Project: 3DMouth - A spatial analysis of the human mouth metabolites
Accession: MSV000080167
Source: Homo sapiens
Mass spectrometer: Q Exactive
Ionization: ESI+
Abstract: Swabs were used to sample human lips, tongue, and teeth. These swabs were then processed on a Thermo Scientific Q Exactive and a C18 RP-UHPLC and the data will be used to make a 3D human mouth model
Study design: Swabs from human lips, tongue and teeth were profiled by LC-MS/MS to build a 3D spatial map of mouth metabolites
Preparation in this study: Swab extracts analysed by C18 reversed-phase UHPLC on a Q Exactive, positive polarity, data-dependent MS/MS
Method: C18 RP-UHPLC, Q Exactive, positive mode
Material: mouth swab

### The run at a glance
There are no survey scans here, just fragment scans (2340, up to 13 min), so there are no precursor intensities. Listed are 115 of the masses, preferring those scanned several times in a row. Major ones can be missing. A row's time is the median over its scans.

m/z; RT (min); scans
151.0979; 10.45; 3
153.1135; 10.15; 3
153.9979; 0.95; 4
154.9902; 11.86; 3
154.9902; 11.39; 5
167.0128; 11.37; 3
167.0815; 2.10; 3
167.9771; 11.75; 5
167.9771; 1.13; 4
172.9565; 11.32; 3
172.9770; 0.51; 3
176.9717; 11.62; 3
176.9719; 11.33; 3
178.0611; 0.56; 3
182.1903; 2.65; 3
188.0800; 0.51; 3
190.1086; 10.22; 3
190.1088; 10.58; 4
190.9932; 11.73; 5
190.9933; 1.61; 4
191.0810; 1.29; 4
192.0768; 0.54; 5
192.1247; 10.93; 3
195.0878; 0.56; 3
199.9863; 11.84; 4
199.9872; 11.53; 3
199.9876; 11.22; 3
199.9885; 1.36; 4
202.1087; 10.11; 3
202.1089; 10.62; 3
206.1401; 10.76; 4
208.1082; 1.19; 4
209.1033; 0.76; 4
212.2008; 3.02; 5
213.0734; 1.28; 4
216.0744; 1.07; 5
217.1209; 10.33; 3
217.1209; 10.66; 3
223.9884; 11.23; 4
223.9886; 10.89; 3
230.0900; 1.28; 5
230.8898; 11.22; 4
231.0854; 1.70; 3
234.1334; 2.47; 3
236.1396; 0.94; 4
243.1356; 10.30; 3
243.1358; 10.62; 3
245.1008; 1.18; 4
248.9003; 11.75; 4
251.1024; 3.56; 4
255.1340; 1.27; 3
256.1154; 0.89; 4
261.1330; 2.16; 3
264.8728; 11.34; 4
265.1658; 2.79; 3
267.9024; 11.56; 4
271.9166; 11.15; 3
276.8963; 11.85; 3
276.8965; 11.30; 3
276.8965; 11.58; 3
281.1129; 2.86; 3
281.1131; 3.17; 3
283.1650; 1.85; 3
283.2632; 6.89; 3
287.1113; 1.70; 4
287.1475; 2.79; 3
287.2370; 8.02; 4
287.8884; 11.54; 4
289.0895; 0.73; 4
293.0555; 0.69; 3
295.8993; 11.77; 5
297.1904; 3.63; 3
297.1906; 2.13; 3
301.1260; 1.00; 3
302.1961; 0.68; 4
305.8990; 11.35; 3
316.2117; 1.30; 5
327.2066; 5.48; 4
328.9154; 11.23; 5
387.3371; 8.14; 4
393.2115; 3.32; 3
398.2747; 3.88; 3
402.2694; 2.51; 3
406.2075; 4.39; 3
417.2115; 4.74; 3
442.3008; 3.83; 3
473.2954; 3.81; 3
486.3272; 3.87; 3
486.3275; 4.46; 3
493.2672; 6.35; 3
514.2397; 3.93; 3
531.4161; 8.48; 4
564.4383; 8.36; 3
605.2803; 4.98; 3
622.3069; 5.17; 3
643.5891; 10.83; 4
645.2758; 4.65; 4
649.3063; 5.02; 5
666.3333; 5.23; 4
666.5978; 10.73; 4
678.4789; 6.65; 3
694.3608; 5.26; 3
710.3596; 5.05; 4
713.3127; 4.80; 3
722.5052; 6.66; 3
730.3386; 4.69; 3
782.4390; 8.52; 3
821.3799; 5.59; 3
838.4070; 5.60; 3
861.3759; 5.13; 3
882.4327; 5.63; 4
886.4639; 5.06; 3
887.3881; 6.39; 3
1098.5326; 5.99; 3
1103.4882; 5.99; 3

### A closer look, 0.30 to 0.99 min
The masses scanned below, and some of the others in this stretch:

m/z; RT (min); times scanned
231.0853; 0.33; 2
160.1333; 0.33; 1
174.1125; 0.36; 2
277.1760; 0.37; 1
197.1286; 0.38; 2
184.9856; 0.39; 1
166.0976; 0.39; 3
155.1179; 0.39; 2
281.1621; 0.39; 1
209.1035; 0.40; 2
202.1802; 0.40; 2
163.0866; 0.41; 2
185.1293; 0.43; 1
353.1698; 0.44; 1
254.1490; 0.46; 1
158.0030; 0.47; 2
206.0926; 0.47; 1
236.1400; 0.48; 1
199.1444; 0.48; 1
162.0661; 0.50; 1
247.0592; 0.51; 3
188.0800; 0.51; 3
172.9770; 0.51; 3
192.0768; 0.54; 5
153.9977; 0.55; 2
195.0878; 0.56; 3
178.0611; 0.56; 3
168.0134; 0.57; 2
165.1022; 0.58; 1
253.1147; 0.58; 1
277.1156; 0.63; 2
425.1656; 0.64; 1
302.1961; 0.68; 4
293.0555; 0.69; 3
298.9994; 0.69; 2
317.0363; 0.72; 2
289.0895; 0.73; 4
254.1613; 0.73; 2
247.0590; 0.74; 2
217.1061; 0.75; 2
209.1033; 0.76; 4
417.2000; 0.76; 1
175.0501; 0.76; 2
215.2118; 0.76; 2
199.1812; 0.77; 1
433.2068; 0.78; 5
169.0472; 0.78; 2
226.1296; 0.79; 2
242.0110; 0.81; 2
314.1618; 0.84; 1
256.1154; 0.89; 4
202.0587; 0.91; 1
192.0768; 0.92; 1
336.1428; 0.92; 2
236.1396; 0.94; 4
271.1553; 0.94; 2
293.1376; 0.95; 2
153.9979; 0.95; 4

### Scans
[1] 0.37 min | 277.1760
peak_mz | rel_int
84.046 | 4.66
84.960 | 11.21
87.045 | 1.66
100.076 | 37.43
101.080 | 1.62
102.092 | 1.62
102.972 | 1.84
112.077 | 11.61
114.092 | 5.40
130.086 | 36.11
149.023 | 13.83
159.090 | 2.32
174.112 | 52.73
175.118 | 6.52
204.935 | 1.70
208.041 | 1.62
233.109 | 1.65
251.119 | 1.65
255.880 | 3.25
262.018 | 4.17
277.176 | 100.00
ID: C12H25N2O5+; most likely C12H24N2O5 as [M+H]+. No structure assigned. Class: Oxazinanes.
Candidates for C12H24N2O5 [M+H]+, with the chance of each:
- [O-][N+]1(CCOCC[N+]2([O-])CCOCC2)CCOCC1 (in silico) (0.15)
- 4-[2-(2-morpholin-4-yloxyethoxy)ethoxy]morpholine, C(CON1CCOCC1)OCCON1CCOCC1 (0.04)
- other (0.81)
Peaks:
- 277.176 C12H25N2O5+ (precursor)
- 174.112 C8H16NO3+ (C4H9NO2 lost)
- 149.023 C8H5O3+
- 130.086 C6H12NO2+ (C6H13NO3 lost)
- 114.092 C6H12NO+ (C6H13NO4 lost)
- 100.076 C5H10NO+ (C7H15NO4 lost)

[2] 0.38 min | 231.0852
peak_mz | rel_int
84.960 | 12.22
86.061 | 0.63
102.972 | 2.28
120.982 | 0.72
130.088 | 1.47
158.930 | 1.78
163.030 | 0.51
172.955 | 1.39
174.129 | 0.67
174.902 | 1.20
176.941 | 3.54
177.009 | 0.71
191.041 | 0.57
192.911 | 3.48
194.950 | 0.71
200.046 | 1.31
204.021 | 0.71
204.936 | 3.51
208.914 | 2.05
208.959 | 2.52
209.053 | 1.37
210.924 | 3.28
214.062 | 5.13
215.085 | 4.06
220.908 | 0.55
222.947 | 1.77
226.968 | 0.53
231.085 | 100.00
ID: Tentative composition C9H12N4NaO2+. Another ion of the same compound would help confirm this.

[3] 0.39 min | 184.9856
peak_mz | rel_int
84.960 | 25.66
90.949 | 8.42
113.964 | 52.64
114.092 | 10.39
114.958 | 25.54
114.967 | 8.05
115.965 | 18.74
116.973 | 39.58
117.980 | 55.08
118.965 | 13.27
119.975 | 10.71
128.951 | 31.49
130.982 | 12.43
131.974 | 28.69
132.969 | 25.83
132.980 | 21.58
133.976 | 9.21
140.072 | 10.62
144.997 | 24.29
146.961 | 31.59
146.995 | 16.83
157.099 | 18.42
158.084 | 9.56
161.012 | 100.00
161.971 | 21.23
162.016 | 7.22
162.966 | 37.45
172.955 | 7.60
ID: Likely inorganic or metal-containing ion.

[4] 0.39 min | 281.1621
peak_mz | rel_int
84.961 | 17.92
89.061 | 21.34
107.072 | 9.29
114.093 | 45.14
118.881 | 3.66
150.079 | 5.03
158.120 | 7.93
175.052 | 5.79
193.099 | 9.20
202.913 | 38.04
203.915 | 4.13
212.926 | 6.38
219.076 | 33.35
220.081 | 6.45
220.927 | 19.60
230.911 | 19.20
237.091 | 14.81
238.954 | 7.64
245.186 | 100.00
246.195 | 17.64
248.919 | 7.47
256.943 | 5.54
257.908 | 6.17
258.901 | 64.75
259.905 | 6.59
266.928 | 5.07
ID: Neutral losses: HCl to 245.186. Low-mass fragments fit 107.072 C4H11O3+.

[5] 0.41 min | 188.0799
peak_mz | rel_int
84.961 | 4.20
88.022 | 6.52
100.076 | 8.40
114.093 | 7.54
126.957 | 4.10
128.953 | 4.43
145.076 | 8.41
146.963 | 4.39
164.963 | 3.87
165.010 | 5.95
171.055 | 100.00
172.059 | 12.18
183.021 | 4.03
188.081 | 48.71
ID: Ion formula C8H11N3NaO+; adduct and structure open. Another ion of the same compound would help confirm this.

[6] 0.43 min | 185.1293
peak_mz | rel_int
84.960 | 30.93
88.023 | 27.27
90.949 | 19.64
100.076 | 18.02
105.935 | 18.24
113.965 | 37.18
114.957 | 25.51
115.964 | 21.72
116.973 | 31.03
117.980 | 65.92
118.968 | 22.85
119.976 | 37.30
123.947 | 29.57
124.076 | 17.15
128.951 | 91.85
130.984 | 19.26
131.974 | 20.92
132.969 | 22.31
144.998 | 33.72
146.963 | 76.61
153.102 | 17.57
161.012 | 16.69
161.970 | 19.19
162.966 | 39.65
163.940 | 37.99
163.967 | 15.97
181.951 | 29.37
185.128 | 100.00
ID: Tentative composition C9H17N2O2+. Much of the strong signal is not assigned to this ion.

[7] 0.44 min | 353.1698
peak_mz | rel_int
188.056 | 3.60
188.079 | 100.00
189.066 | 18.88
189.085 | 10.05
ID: C16H22N6NaO2+; most likely C8H11N3O as [2M+Na]+. No structure assigned. Another ion of the same compound would help confirm this.
Peaks:
- 189.066 C10H9N2O2+ (C6H13N4Na lost)
- 188.079 C8H11N3NaO+ (C8H11N3O lost)

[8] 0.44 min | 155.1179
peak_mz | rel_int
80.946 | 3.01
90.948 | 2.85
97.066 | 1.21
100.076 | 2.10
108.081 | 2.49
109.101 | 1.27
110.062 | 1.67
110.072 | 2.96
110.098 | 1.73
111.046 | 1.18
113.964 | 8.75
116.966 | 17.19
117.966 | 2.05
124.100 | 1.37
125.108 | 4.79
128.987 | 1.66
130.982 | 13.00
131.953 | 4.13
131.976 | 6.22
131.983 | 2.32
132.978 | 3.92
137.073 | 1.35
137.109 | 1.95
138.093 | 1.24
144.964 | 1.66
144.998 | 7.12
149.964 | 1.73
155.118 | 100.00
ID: C8H15N2O+; most likely C8H14N2O as [M+H]+. No structure assigned.

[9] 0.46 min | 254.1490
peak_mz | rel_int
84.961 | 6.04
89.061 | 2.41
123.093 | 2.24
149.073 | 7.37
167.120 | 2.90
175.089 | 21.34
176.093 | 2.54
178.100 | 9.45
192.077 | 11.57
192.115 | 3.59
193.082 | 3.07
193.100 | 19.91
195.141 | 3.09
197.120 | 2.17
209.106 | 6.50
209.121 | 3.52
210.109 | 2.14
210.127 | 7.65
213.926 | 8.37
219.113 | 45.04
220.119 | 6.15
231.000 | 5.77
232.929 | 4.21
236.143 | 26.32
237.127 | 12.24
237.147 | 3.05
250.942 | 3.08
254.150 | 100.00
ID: Neutral losses: H2O + NH3 to 219.113. Low-mass fragments fit 89.061 C4H9O2+.

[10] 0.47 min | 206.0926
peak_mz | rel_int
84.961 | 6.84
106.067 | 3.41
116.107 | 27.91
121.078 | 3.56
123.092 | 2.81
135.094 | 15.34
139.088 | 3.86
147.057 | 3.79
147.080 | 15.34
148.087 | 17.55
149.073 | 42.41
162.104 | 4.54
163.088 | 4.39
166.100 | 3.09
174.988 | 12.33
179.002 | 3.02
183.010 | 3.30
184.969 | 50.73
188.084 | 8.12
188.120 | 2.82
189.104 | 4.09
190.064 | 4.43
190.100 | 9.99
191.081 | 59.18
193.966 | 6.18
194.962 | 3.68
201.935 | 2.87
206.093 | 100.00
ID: Tentative composition C10H12N3O2+. This scan alone may not settle the call.

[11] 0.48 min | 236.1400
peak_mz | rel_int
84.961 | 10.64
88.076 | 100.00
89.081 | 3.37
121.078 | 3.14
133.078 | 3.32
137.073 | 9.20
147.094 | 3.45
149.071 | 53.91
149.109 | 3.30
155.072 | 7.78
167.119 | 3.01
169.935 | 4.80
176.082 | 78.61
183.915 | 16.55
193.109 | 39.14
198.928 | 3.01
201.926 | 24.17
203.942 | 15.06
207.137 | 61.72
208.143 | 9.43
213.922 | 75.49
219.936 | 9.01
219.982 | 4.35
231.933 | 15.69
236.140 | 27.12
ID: C12H18N3O2+; most likely C12H17N3O2 as [M+H]+. No structure assigned. This scan alone may not settle the call.
Candidates for C12H17N3O2 [M+H]+, with the chance of each:
- N-(3-amino-4-methylphenyl)morpholine-4-carboxamide, Cc1ccc(NC(=O)N2CCOCC2)cc1N (0.21)
- N-(5-amino-2-methylphenyl)morpholine-4-carboxamide, Cc1ccc(N)cc1NC(=O)N1CCOCC1 (0.04)
- other (0.75)
Peaks:
- 236.140 C12H18N3O2+ (precursor)
- 207.137 C11H17N3O+•
- 176.082 C9H10N3O+ (C3H8O lost)
- 149.071 C8H9N2O+ (C4H9NO lost)
- 88.076 C4H10NO+ (C8H8N2O lost)

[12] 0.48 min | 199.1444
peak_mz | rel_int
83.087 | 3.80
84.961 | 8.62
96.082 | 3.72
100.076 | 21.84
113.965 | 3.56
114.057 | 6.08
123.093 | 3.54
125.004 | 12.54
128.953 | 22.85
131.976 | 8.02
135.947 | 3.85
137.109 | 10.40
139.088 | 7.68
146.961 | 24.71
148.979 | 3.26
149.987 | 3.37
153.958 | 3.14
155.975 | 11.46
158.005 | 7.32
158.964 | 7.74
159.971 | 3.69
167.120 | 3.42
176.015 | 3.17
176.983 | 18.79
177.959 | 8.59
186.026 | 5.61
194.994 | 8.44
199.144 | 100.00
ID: Tentative composition C10H19N2O2+. Another ion of the same compound would help confirm this.

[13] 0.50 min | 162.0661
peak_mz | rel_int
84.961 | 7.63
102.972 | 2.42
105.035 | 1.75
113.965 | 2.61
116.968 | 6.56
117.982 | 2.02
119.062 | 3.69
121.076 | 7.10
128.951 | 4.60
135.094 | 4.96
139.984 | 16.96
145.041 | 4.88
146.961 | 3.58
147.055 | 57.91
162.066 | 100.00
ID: Ion formula C8H8N3O+; adduct and structure open. This scan alone may not settle the call.

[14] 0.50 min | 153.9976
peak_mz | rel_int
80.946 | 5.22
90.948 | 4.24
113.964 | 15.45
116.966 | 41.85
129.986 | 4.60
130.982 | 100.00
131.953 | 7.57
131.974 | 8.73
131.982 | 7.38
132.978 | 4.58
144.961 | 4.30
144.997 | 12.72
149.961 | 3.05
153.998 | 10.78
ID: Likely inorganic or metal-containing ion.

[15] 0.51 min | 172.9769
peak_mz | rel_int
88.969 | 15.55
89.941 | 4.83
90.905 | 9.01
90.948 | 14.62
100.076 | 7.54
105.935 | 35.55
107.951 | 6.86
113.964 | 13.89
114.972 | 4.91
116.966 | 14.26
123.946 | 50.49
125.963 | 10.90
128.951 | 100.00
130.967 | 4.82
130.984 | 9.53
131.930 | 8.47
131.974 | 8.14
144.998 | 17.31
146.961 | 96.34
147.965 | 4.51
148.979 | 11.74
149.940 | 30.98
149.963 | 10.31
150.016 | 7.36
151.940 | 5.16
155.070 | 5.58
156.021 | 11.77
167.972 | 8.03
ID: Likely inorganic or metal-containing ion.

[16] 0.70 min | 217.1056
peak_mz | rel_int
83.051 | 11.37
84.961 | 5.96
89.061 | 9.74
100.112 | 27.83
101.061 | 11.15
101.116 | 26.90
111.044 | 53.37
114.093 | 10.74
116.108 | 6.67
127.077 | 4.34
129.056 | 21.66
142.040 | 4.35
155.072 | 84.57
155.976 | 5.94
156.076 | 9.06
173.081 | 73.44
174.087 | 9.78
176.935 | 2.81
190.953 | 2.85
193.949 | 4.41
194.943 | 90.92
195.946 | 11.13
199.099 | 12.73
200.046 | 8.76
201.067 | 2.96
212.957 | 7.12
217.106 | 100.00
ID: Unknown.

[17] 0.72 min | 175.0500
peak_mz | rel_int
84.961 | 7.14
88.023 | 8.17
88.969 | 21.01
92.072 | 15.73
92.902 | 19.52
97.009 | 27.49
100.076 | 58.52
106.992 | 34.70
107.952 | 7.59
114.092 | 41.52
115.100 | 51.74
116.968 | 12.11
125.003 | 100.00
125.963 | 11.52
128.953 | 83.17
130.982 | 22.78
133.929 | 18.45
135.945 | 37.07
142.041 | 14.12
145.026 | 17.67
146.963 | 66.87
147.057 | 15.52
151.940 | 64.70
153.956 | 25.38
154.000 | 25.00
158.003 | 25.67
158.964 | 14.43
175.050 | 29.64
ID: Ion formula C9H7N2O2+; adduct and structure open. Another ion of the same compound would help confirm this. Much of the strong signal is not assigned to this ion.

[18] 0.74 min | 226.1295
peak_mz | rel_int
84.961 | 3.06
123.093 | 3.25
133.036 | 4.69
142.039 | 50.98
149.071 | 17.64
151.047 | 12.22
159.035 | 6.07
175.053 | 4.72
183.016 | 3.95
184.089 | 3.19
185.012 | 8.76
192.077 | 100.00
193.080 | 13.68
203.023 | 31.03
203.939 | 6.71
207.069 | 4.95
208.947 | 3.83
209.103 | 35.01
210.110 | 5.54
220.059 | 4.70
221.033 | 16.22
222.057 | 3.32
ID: Tentative composition C9H16N5O2+. Much of the strong signal is not assigned to this ion.

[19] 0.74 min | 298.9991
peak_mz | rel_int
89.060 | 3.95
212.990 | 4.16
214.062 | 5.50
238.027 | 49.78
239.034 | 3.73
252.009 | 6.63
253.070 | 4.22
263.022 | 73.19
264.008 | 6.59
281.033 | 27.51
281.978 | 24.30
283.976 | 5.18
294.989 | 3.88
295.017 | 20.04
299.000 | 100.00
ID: Neutral losses: HCl to 263.022. Low-mass fragments fit 89.060 C4H9O2+.

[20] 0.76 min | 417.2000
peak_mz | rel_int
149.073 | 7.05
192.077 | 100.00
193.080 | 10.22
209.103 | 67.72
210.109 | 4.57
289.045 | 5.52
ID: Tentative composition C18H25N8O4+. Another ion of the same compound would help confirm this.
Peaks:
- 289.045 C9H5N8O4+ (C9H20 lost)
- 209.103 C9H13N4O2+
- 192.077 C9H10N3O2+

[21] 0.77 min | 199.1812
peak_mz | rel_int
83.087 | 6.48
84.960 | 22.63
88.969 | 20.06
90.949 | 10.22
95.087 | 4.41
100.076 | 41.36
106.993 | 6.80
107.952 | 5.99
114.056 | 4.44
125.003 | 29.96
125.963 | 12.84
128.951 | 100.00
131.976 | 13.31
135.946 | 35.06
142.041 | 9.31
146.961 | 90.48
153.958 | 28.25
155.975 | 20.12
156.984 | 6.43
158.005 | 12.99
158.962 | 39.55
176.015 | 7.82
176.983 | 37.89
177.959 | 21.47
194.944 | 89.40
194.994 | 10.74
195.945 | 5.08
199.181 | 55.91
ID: Tentative composition C11H23N2O+. This spectrum alone may not be enough to confirm it. Much of the strong signal is not assigned to this ion.

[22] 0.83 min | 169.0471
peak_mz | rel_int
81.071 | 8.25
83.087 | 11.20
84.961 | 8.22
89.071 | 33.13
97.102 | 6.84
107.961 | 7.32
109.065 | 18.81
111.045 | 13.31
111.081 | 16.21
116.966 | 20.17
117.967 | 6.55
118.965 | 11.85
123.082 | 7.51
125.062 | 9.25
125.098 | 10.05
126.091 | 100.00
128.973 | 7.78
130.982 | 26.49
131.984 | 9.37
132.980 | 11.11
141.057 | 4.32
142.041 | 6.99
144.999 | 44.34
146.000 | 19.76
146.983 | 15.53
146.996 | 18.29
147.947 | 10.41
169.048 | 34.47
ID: Tentative composition C6H10NaO4+. This scan alone may not settle the call. Much of the strong signal is not assigned to this ion.

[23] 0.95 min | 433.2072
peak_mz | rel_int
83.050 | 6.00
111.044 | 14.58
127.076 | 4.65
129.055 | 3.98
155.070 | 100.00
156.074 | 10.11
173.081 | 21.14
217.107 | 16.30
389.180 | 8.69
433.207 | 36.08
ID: [M+H]+ of C20H32O10; best candidate, uncertain: 1,4,7,14,17,20-hexaoxacyclohexacosane-8,13,21,26-tetrone, O=C1CCCCC(=O)OCCOCCOC(=O)CCCCC(=O)OCCOCCO1. Class: Carboxylic acids and derivatives.
Candidates for C20H32O10 [M+H]+, with the chance of each:
- 1,4,7,14,17,20-hexaoxacyclohexacosane-8,13,21,26-tetrone, O=C1CCCCC(=O)OCCOCCOC(=O)CCCCC(=O)OCCOCCO1 (0.67)
- other (0.33)
Peaks:
- 433.207 C20H33O10+ (precursor)
- 389.180 C18H29O9+ (C2H4O lost)
- 217.107 C10H17O5+
- 173.081 C8H13O4+
- 155.070 C8H11O3+
- 127.076 C7H11O2+
- 111.044 C6H7O2+
- 83.050 C5H7O+

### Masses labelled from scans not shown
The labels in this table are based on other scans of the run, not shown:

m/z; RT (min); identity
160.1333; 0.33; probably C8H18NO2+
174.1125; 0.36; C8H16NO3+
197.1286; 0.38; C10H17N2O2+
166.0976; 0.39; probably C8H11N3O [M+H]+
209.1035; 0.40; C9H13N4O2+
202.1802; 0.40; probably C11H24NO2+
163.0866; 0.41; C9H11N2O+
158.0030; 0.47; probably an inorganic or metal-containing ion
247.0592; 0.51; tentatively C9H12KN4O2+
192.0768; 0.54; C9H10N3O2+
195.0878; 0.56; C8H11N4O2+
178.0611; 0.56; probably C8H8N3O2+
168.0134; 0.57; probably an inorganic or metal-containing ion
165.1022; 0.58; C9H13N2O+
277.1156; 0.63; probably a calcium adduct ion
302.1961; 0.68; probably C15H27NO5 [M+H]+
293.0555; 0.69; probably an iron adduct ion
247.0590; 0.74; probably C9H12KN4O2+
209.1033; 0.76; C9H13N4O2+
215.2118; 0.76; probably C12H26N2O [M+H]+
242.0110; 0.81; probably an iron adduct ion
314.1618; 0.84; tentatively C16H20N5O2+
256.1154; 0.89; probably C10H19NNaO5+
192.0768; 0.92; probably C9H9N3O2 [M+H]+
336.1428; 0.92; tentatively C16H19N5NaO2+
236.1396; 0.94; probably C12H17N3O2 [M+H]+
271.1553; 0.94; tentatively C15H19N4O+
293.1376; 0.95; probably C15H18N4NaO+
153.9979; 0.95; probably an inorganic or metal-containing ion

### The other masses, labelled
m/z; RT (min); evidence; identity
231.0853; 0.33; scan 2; tentatively C9H12N4NaO2+
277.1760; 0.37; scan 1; probably C12H24N2O5 [M+H]+
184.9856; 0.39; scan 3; probably an inorganic or metal-containing ion
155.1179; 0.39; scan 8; probably C8H14N2O [M+H]+
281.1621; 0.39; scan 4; unassigned
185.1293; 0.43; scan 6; tentatively C9H17N2O2+ (the spectrum may be mixed)
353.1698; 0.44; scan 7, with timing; probably [2M+Na]+ of the molecule that gives 166.0976 (C8H11N3O)
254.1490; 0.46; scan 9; unassigned
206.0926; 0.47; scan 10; tentatively C10H12N3O2+
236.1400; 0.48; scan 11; probably C12H17N3O2 [M+H]+
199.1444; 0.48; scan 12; tentatively C10H19N2O2+
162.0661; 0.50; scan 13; probably C8H8N3O+
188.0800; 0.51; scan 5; probably C8H11N3NaO+
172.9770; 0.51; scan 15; probably an inorganic or metal-containing ion
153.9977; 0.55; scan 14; probably an inorganic or metal-containing ion
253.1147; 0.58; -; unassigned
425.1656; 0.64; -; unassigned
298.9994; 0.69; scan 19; unassigned
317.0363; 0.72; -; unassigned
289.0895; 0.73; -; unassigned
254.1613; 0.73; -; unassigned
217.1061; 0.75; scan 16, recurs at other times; unassigned (perhaps background, or a peak's tail)
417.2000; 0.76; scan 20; tentatively C18H25N8O4+
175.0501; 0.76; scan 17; probably C9H7N2O2+ (the spectrum may be mixed)
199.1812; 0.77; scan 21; tentatively C11H23N2O+ (the spectrum may be mixed)
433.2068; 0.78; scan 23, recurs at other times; tentatively 1,4,7,14,17,20-hexaoxacyclohexacosane-8,13,21,26-tetrone, C20H32O10 [M+H]+, usually a lab contaminant (perhaps background, or a peak's tail)
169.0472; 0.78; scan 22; tentatively C6H10NaO4+ (the spectrum may be mixed)
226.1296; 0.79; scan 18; tentatively C9H16N5O2+ (the spectrum may be mixed)
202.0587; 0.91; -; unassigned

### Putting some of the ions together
- At 0.39 min, 2 masses probably come from one molecule, C8H11N3O: 166.0976 [M+H]+ and 353.1698 [2M+Na]+.